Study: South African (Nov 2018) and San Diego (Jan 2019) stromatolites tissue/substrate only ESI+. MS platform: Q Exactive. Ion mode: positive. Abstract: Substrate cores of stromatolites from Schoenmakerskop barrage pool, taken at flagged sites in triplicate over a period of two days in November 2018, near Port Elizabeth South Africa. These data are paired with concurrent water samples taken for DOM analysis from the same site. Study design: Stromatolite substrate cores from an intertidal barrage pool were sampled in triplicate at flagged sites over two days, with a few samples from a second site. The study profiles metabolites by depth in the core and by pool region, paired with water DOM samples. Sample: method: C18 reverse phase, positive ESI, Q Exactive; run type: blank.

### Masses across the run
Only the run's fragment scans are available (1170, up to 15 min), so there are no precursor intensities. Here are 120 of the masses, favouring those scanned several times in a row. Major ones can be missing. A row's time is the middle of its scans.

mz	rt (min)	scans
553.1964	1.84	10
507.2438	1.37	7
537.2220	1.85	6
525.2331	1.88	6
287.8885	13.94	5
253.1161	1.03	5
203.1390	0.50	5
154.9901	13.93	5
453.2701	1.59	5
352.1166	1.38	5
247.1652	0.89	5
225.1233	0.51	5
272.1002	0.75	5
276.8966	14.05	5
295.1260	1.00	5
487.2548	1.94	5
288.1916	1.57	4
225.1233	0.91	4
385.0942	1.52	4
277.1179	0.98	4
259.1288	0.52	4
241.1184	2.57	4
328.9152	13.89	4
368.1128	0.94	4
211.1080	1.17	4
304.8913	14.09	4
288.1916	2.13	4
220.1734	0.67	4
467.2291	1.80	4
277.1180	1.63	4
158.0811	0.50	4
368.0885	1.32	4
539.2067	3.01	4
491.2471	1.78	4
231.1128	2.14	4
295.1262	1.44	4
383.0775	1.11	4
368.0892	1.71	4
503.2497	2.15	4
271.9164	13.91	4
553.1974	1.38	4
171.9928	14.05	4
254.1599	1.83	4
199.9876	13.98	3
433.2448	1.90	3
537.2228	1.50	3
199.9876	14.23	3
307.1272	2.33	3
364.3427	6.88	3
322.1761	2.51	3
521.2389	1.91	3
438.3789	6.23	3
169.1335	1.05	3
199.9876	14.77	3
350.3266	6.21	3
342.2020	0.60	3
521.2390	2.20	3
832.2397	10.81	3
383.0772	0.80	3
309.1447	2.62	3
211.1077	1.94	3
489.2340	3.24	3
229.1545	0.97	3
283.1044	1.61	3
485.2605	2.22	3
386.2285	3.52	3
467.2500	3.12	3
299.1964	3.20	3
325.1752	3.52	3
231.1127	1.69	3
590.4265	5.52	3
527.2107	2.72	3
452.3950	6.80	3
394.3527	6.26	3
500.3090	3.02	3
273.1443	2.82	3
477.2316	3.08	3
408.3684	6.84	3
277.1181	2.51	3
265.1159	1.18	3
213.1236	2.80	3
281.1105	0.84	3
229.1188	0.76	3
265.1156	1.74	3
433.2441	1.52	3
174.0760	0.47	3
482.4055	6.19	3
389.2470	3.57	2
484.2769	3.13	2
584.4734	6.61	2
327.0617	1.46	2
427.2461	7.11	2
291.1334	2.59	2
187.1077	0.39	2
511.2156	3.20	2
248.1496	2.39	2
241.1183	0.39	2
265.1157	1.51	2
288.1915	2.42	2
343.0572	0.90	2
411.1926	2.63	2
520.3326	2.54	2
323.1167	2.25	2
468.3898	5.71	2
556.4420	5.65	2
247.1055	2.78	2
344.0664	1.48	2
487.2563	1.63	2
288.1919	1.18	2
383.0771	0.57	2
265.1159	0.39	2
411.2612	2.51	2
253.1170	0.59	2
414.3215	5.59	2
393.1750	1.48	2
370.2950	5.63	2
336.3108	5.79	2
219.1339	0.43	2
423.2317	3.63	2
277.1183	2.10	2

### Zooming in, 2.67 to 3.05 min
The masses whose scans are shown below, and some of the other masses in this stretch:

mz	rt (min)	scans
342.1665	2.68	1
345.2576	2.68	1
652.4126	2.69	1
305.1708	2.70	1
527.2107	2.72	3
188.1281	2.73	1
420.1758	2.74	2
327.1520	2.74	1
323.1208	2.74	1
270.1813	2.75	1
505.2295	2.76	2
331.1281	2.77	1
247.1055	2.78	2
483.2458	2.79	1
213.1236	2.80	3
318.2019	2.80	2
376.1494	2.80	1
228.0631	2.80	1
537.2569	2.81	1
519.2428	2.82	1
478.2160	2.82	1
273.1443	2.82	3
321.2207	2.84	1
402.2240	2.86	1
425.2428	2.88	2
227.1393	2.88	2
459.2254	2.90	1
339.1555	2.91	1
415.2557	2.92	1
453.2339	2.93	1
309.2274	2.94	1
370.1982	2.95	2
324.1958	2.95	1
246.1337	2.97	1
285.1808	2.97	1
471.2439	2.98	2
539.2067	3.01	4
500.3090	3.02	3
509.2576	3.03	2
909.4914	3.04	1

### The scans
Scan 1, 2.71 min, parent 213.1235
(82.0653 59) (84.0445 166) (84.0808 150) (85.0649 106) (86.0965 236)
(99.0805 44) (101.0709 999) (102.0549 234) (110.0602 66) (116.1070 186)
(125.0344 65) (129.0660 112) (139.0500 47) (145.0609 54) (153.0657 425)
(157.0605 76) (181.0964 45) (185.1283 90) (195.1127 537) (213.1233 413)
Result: Ion formula C10H17N2O3+; adduct and structure open. (p = 1.00).
Peaks: 82.0653 C5H8N+; 84.0445 C4H6NO+; 84.0808 C5H10N+; 85.0649 C5H9O+; 86.0965 C5H12N+; 99.0805 C6H11O+; 101.0709 C4H9N2O+; 102.0549 C4H8NO2+; 110.0602 C6H8NO+; 116.1070 C6H14NO+; 125.0344 C5H5N2O2+; 129.0660 C5H9N2O2+; 139.0500 C6H7N2O2+; 145.0609 C5H9N2O3+; 153.0657 C7H9N2O2+; 157.0605 C6H9N2O3+; 181.0964 C9H13N2O2+; 185.1283 C9H17N2O2+; 195.1127 C10H15N2O2+; 213.1233 precursor

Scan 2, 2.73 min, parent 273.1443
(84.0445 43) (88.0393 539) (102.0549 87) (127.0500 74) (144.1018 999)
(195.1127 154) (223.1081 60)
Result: Best ion formula, uncertain: C12H21N2O5+. (p = 0.71). Likely class: Carboxylic acids and derivatives.
Peaks: 84.0445 C4H6NO+; 88.0393 C3H6NO2+; 102.0549 C4H8NO2+; 127.0500 C5H7N2O2+; 144.1018 C7H14NO2+; 195.1127 C10H15N2O2+; 223.1081 C11H15N2O3+

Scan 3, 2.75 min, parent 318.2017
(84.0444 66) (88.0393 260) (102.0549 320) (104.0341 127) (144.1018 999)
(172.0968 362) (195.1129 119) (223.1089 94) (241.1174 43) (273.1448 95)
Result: Small ions: 172.0968 C8H14NO3+, 144.1018 C7H14NO2+, 104.0341 C3H6NO3+, 102.0549 C4H8NO2+, 88.0393 C3H6NO2+, 84.0444 C4H6NO+. Candidate ion formulas, none certain: C14H28N3O5+, score 0.32. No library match.

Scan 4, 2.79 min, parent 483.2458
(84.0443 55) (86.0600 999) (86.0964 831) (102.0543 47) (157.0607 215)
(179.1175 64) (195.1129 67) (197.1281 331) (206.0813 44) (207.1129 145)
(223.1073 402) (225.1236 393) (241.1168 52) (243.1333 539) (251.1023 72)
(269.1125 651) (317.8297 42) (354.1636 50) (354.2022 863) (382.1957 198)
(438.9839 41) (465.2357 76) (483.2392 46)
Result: Losses from the precursor: C5H7NO3 to 354.2022. Small ions: 157.0607 C6H9N2O3+, 86.0964 C5H12N+, 86.0600 C4H8NO+, 84.0443 C4H6NO+. Commonly read as 86.0964 (leucine or isoleucine immonium), though other structures fit. Candidate ion formulas, none certain: C22H35N4O8+, score 0.25. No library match.

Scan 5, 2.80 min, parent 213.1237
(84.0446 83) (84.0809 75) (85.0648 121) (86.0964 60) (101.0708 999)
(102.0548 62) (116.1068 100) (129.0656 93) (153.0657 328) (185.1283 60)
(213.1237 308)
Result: Ion formula C10H17N2O3+; adduct and structure open. (p = 1.00).
Peaks: 84.0446 C4H6NO+; 84.0809 C5H10N+; 85.0648 C5H9O+; 86.0964 C5H12N+; 101.0708 C4H9N2O+; 102.0548 C4H8NO2+; 116.1068 C6H14NO+; 129.0656 C5H9N2O2+; 153.0657 C7H9N2O2+; 185.1283 C9H17N2O2+; 213.1237 precursor

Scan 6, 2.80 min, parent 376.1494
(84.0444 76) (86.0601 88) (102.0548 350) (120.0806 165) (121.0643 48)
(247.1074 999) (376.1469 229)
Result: Losses from the precursor: C5H7NO3 to 247.1074. Candidate ion formulas, none certain: C14H28NNaO7P+, score 0.55; C18H22N3O6+, score 0.09. The first would be C14H28NO7P as [M+Na]+. Assuming C14H28NNaO7P+: fragment formulas: 247.1074 C9H21NaO4P+, 121.0643 C8H9O+, 120.0806 C8H10N+, 102.0548 C4H8NO2+, 86.0601 C4H8NO+, 84.0444 C4H6NO+. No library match.

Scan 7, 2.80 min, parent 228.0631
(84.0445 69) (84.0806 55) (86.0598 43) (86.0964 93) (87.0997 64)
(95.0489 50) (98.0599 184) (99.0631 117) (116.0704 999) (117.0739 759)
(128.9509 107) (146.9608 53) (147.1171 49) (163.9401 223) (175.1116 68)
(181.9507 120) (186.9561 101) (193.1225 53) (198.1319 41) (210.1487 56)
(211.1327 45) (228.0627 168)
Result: Best ion formula, uncertain: C6H15NO6P+.

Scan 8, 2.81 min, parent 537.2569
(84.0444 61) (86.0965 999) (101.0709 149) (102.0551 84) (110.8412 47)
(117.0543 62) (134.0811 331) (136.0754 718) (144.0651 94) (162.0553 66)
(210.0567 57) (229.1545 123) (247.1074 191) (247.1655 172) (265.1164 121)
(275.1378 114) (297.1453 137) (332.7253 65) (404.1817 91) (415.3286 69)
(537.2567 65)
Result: Small ions: 144.0651 C6H10NO3+, 136.0754 C8H10NO+, 134.0811 C5H12NO3+, 117.0543 C5H9O3+, 102.0551 C4H8NO2+, 101.0709 C4H9N2O+, 86.0965 C5H12N+, 84.0444 C4H6NO+. Commonly read as 136.0754 (tyrosine immonium), 86.0965 (leucine or isoleucine immonium), though other structures fit. Formula: undetermined. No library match.

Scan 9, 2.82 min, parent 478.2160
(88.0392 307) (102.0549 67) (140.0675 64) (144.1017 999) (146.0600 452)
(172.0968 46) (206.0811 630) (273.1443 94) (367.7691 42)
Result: Small ions: 144.1017 C7H14NO2+, 102.0549 C4H8NO2+, 88.0392 C3H6NO2+. Candidate ion formulas, none certain: C21H33N3NaO8+, score 0.41. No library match.

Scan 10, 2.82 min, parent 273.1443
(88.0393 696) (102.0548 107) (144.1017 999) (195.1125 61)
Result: Best ion formula, uncertain: C12H21N2O5+. (p = 0.71). Likely class: Carboxylic acids and derivatives.
Peaks: 88.0393 C3H6NO2+; 102.0548 C4H8NO2+; 144.1017 C7H14NO2+; 195.1125 C10H15N2O2+

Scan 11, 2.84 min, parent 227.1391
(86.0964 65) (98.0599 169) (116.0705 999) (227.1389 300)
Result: C11H19N2O3+; most likely C11H18N2O3 as [M+H]+. No structure assigned. (p = 0.75). Likely class: Carboxylic acids and derivatives.
Peaks: 86.0964 C5H12N+; 98.0599 C5H8NO+; 116.0705 C5H10NO2+; 227.1389 precursor

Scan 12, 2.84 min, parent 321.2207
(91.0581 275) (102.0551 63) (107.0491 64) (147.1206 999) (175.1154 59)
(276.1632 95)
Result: Small ions: 107.0491 C7H7O+, 102.0551 C4H8NO2+. Candidate ion formulas, none certain: C15H33N2O3S+, score 0.09. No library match.

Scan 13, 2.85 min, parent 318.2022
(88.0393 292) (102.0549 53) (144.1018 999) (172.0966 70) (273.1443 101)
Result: Losses from the precursor: C2H7N to 273.1443. Candidate ion formulas, none certain: C14H28N3O5+, score 0.81. The first would be C14H27N3O5 as [M+H]+. Assuming C14H28N3O5+: fragment formulas: 273.1443 C12H21N2O5+, 172.0966 C8H14NO3+, 144.1018 C7H14NO2+, 102.0549 C4H8NO2+, 88.0393 C3H6NO2+. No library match.

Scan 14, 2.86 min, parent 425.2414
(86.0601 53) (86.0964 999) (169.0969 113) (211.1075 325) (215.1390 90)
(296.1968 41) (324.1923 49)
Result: Small ions: 169.0969 C8H13N2O2+, 86.0964 C5H12N+, 86.0601 C4H8NO+. Commonly read as 86.0964 (leucine or isoleucine immonium), though other structures fit. Formula: undetermined. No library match.

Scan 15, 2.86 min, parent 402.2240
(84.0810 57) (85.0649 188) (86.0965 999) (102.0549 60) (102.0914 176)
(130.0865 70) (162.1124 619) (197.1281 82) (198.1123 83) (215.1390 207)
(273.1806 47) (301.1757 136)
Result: Candidate ion formulas, none certain: C18H32N3O7+, score 0.58. The first would be C18H31N3O7 as [M+H]+. Assuming C18H32N3O7+: assigned product ions: 301.1757 C14H25N2O5+, 273.1806 C13H25N2O4+, 215.1390 C10H19N2O3+, 198.1123 C10H16NO3+, 197.1281 C10H17N2O2+, 162.1124 C7H16NO3+, 130.0865 C6H12NO2+, 102.0914 C5H12NO+, 102.0549 C4H8NO2+, 86.0965 C5H12N+, 85.0649 C5H9O+, 84.0810 C5H10N+. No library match.

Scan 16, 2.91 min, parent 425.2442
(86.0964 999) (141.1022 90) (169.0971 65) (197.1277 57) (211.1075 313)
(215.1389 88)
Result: Candidate ion formulas, none certain: C25H33N2O4+, score 0.54. The first would be C25H32N2O4 as [M+H]+. Assuming C25H33N2O4+: assigned product ions: 215.1389 C10H19N2O3+, 211.1075 C10H15N2O3+, 197.1277 C10H17N2O2+, 169.0971 C8H13N2O2+, 141.1022 C7H13N2O+, 86.0964 C5H12N+. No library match.

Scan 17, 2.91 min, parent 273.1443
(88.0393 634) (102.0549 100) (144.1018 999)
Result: Best ion formula, uncertain: C12H21N2O5+. (p = 0.71). Likely class: Carboxylic acids and derivatives.
Peaks: 88.0393 C3H6NO2+; 102.0549 C4H8NO2+; 144.1018 C7H14NO2+

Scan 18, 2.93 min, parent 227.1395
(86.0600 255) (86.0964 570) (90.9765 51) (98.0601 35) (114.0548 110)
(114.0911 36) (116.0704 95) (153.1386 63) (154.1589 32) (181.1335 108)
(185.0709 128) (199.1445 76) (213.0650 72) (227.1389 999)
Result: C11H19N2O3+; most likely C11H18N2O3 as [M+H]+. No structure assigned. (p = 0.93). Likely class: Carboxylic acids and derivatives.
Peaks: 86.0600 C4H8NO+; 86.0964 C5H12N+; 98.0601 C5H8NO+; 114.0548 C5H8NO2+; 114.0911 C6H12NO+; 116.0704 C5H10NO2+; 153.1386 C9H17N2+; 181.1335 C10H17N2O+; 199.1445 C10H19N2O2+; 227.1389 precursor
Ranked candidates for C11H18N2O3 [M+H]+: 0.27 CC(C)CC1NC(=O)C2C(O)CCN2C1=O; 0.12 cyclo(L-Leu-L-4-Hyp), CC(C)CC1NC(=O)C2CC(O)CN2C1=O; 0.09 cyclo(2-Hydroxy-Pro-Leu), CC(C)CC1NC(=O)C2(O)CCCN2C1=O; 0.06 CCC(C)C1NC(=O)C2C(O)CCN2C1=O; 0.06 CC(C)CC1N=C(O)C2CCC(O)N2C1=O; 0.40 not listed

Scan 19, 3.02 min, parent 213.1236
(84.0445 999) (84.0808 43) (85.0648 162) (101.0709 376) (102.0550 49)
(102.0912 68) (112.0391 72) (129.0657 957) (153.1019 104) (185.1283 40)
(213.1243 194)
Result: C10H17N2O3+; most likely C10H16N2O3 as [M+H]+. No structure assigned. (p = 0.72). Likely class: Carboxylic acids and derivatives.
Peaks: 84.0445 C4H6NO+; 84.0808 C5H10N+; 85.0648 C5H9O+; 101.0709 C4H9N2O+; 102.0550 C4H8NO2+; 102.0912 C5H12NO+; 112.0391 C5H6NO2+; 129.0657 C5H9N2O2+; 153.1019 C8H13N2O+; 185.1283 C9H17N2O2+; 213.1243 precursor
Ranked candidates for C10H16N2O3 [M+H]+: 0.07 N-[(3S)-2,6-dioxopiperidin-3-yl]pentanamide, CCCCC(=O)NC1CCC(=O)NC1=O; 0.07 N-(2,6-dioxopiperidin-3-yl)-3-methylbutanamide, CC(C)CC(=O)NC1CCC(=O)NC1=O; 0.86 not listed

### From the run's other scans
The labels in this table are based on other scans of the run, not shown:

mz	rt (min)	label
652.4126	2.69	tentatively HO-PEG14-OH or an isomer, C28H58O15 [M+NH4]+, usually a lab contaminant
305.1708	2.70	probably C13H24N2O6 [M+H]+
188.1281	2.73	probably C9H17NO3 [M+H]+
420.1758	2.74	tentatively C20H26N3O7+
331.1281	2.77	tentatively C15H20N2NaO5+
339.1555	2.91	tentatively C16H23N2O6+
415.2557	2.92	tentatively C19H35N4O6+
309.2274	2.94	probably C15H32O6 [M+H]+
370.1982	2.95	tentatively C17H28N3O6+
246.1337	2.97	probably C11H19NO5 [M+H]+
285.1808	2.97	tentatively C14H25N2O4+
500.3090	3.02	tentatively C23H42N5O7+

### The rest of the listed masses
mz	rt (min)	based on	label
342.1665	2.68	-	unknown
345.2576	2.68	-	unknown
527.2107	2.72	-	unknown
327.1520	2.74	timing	probably [M+Na]+ of the molecule that gives 305.1708 (C13H24N2O6)
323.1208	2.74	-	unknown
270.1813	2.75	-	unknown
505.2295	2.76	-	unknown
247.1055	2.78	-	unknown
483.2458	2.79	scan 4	unknown
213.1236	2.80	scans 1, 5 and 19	probably C10H16N2O3 [M+H]+
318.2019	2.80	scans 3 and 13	unknown
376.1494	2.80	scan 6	unknown
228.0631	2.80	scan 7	tentatively C6H15NO6P+
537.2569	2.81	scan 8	unknown
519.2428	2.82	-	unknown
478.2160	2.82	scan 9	unknown
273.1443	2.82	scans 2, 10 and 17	tentatively C12H21N2O5+
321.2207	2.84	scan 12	unknown
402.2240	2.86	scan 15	unknown
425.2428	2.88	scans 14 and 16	unknown
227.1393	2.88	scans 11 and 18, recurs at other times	probably C11H18N2O3 [M+H]+ (perhaps background, or a peak's tail)
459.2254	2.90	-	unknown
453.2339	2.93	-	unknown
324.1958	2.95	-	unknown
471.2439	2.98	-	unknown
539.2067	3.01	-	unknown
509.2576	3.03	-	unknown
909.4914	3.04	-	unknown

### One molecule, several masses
- At 2.70 min, 2 masses probably come from one molecule, C13H24N2O6: 305.1708 [M+H]+ and 327.1520 [M+Na]+.